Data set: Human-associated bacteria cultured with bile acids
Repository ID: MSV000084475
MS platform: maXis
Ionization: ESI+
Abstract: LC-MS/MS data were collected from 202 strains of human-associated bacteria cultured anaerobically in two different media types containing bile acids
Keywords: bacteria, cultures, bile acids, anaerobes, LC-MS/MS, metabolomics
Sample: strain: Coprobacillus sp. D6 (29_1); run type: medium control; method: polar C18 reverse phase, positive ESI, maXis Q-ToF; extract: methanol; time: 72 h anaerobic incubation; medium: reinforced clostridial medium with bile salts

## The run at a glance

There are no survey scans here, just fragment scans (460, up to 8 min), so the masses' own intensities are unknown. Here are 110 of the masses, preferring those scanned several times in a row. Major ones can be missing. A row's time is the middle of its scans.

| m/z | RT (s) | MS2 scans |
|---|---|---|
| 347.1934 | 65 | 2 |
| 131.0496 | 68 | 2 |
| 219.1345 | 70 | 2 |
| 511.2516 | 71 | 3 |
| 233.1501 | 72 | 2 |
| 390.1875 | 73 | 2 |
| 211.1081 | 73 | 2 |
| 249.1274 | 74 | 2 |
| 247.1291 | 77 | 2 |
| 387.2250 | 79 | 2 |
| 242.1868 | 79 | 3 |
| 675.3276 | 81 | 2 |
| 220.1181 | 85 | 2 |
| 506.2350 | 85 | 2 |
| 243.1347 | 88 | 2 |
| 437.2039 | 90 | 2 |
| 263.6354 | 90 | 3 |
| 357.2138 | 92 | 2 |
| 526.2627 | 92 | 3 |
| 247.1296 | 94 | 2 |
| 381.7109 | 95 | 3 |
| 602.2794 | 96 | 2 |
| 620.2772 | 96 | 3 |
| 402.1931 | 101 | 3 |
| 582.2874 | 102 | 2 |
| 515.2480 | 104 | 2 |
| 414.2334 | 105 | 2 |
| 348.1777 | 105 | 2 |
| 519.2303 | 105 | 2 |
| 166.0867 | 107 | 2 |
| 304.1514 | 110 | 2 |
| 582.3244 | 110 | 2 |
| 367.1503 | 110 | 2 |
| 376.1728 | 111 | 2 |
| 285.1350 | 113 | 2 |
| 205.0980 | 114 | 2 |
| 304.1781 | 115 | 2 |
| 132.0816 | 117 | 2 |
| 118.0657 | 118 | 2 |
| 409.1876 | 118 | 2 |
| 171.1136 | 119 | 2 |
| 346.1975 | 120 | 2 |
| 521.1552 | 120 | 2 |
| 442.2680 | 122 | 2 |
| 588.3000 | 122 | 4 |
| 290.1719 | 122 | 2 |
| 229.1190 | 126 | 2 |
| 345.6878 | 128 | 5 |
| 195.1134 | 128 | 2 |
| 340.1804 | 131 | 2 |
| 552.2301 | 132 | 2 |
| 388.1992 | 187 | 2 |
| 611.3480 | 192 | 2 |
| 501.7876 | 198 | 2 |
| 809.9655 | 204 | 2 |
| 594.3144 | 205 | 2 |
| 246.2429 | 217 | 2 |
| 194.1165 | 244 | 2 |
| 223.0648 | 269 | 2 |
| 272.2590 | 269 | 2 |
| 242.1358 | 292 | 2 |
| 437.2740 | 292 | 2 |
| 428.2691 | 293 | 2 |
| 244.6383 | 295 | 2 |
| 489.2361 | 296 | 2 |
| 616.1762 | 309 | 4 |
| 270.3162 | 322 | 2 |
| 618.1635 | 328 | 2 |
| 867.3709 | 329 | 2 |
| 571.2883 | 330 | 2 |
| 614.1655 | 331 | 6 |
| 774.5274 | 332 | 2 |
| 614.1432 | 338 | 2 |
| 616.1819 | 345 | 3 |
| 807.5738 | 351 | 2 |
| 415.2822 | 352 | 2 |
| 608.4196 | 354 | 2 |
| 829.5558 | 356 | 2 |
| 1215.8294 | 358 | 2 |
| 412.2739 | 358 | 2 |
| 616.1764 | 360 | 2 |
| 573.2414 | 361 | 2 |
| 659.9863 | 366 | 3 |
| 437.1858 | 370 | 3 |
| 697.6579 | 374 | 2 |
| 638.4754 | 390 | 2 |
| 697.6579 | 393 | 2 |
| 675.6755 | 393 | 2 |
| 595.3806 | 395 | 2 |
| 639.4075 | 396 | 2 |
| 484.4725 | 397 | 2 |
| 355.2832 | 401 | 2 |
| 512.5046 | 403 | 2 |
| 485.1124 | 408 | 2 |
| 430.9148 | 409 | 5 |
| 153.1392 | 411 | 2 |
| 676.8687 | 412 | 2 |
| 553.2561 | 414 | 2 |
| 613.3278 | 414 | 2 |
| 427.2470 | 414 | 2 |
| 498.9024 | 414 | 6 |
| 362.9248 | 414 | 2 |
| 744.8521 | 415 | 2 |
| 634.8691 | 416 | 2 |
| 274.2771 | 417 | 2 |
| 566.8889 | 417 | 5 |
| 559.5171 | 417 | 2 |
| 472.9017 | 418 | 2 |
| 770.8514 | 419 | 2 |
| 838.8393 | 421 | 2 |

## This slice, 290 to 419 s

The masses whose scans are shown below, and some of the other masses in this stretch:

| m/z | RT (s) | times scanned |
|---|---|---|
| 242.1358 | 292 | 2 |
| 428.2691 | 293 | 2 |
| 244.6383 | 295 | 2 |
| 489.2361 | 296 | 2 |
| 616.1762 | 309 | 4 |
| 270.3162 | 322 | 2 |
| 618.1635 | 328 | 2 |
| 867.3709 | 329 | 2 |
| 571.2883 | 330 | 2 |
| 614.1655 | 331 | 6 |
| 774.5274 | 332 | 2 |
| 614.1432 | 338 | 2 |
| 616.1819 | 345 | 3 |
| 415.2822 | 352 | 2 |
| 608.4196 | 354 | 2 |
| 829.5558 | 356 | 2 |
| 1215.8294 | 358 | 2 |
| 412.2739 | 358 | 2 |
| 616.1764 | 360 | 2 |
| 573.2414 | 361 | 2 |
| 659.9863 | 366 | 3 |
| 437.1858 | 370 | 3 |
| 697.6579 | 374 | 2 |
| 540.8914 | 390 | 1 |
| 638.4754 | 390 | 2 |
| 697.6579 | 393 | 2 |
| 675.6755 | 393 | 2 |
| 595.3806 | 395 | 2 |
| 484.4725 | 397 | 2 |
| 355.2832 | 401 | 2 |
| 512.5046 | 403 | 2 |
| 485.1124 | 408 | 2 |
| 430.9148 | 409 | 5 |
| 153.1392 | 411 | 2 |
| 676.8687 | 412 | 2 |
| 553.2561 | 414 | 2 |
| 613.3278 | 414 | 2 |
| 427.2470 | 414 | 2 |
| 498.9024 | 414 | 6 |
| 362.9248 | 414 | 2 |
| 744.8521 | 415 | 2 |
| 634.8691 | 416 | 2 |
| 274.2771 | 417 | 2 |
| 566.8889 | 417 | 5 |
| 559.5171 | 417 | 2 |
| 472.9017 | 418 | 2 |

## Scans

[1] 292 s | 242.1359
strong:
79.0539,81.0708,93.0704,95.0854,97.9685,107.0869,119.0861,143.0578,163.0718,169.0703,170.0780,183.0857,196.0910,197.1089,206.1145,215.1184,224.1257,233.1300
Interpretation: Losses from the precursor: H2O to 224.1257, 2 H2O to 206.1145. No confident formula. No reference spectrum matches.

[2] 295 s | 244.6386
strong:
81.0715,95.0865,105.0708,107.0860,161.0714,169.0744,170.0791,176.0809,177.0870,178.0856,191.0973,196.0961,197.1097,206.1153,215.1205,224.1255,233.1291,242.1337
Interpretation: No confident formula. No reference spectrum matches.

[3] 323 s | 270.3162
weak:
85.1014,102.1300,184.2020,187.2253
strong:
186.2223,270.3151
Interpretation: Composition C18H40N+; not identified further. Likely class: Organonitrogen compounds. A better scan would help confirm this.
Annotated peaks:
- 85.1014 = C6H13+
- 186.2223 = C12H28N+ loss of C6H12
- 270.3151 = C18H40N+ (precursor)

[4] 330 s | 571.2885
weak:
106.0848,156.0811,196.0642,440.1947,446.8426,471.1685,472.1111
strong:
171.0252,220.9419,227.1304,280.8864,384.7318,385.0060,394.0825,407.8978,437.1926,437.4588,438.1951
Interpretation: Tentative composition C32H43O9+. A better scan would help confirm this. Much of the strong signal is not assigned to this ion.

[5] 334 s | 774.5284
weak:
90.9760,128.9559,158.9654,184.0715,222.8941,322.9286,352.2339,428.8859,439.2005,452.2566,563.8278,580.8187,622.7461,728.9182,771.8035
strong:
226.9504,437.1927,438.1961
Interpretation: Tentative composition C41H77NO10P+.
Annotated peaks:
- 352.2339 = C16H34NO7+
- 437.1927 = C19H34O9P+

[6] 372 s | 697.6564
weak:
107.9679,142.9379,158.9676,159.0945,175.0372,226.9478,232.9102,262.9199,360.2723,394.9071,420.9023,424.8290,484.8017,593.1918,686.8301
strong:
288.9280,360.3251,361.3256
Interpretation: Likely inorganic or metal-containing ion.

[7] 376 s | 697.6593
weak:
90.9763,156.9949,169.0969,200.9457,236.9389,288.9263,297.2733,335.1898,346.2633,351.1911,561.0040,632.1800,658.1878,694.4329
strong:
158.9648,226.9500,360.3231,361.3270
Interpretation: Composition C44H86N2NaO2+; not identified further. A better scan would help confirm this.
Annotated peaks:
- 169.0969 = C8H13N2O2+
- 360.3231 = C22H43NNaO+

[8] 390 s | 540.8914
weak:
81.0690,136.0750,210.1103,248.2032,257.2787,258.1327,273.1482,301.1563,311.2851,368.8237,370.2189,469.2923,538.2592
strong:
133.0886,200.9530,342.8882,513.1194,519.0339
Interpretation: Likely inorganic or metal-containing ion. A better scan would help confirm this.

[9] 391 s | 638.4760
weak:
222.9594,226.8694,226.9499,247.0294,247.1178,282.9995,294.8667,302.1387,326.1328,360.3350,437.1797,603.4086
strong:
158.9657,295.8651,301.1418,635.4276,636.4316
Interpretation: Tentative composition C33H69NO8P+.

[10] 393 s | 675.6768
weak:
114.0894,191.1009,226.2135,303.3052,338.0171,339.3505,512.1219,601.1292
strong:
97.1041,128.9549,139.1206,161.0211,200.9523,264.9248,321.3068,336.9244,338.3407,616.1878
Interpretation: Tentative composition C44H87N2O2+. Another ion of the same compound would help confirm this. Much of the strong signal is not assigned to this ion.

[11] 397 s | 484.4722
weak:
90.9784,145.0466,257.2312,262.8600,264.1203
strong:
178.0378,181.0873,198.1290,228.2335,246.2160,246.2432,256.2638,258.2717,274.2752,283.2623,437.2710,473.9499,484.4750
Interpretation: Tentative composition C30H62NO3+.
Annotated peaks:
- 228.2335 = C14H30NO+
- 246.2432 = C14H32NO2+
- 256.2638 = C16H34NO+
- 274.2752 = C16H36NO2+
- 283.2623 = C18H35O2+
- 484.4750 = C30H62NO3+ (precursor)

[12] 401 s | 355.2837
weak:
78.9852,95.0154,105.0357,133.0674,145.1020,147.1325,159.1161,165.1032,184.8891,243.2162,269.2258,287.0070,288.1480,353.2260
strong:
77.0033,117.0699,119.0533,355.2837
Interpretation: Composition C21H39O4+; not identified further. A better scan would help confirm this.

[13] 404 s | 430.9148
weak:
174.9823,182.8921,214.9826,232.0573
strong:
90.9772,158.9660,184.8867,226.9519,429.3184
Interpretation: Likely salt cluster ion.

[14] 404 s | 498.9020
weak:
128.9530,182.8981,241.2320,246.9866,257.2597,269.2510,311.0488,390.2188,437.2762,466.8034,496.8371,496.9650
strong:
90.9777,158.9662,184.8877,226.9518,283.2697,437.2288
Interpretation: Likely salt cluster ion.

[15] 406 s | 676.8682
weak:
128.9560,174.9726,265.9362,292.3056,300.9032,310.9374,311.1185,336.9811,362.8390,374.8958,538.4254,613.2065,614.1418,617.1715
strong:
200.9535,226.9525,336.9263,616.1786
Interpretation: Likely inorganic or metal-containing ion. A better scan would help confirm this.

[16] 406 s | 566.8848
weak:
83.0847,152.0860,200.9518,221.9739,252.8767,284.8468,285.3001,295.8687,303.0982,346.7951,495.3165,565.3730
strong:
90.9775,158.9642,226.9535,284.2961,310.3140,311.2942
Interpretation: Likely salt cluster ion. A better scan would help confirm this.

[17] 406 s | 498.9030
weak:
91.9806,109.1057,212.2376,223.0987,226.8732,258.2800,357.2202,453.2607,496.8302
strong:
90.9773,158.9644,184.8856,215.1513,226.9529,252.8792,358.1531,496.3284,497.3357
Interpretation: Likely salt cluster ion.

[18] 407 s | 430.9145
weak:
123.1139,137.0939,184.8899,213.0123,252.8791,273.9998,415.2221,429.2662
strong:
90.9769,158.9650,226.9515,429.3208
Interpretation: Likely salt cluster ion.

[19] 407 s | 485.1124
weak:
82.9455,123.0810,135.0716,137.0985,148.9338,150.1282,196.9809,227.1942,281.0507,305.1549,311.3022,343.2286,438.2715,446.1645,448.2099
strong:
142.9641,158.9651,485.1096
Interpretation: Composition C23H21F3N2NaO3S+; not identified further. Another ion of the same compound would help confirm this.

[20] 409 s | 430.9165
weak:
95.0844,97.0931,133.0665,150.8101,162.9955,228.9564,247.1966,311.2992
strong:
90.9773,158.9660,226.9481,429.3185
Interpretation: Likely salt cluster ion.

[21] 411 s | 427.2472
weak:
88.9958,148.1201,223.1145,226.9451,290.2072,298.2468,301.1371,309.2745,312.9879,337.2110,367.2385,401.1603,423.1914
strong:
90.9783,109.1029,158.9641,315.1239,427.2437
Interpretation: Tentative composition C24H36NaO5+. A better scan would help confirm this.
Annotated peaks:
- 90.9783 = C3NaO2+
- 427.2437 = C24H36NaO5+ (precursor)

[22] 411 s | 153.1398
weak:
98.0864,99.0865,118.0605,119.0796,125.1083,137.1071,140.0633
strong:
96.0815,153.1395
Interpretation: Losses from the precursor: C2H4 to 125.1083. Small ions: 137.1071 C8H13N2+, 96.0815 C6H10N+. No confident formula. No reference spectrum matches.

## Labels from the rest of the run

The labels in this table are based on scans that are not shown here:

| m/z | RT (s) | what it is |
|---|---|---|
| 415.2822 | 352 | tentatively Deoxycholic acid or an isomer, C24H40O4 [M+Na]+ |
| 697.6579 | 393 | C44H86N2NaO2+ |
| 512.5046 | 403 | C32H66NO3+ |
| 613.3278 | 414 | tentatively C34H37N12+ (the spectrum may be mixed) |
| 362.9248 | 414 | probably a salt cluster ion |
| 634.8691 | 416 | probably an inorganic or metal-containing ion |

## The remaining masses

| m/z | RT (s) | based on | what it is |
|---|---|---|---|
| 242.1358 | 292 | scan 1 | unknown |
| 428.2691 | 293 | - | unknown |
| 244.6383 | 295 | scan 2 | unknown |
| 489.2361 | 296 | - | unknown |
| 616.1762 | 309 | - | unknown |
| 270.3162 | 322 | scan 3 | probably C18H40N+ |
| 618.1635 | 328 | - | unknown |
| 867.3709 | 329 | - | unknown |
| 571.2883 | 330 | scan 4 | tentatively C32H43O9+ (the spectrum may be mixed) |
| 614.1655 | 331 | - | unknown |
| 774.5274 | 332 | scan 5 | tentatively C41H77NO10P+ |
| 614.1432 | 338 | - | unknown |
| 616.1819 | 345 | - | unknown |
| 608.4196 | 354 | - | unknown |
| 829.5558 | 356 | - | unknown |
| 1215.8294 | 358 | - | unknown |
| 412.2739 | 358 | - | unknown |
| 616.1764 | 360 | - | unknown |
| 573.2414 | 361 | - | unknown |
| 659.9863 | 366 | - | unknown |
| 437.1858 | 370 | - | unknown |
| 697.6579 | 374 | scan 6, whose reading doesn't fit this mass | unknown |
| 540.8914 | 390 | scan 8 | probably an inorganic or metal-containing ion |
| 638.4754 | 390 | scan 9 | tentatively C33H69NO8P+ |
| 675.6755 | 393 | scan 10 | tentatively C44H87N2O2+ (the spectrum may be mixed) |
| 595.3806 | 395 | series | likely a PEG-type polymer or detergent, one of a series with steps of C2H4O |
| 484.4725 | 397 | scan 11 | tentatively C30H62NO3+ |
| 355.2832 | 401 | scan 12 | probably C21H39O4+ |
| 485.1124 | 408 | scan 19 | probably C23H21F3N2NaO3S+ |
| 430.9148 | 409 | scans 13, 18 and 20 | probably a salt cluster ion |
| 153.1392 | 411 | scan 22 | unknown |
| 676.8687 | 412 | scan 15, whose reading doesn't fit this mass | unknown |
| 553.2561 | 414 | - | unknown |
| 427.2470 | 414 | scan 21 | tentatively C24H36NaO5+ |
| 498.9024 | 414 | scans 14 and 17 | probably a salt cluster ion |
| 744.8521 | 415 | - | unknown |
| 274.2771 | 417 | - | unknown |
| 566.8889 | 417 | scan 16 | probably a salt cluster ion |
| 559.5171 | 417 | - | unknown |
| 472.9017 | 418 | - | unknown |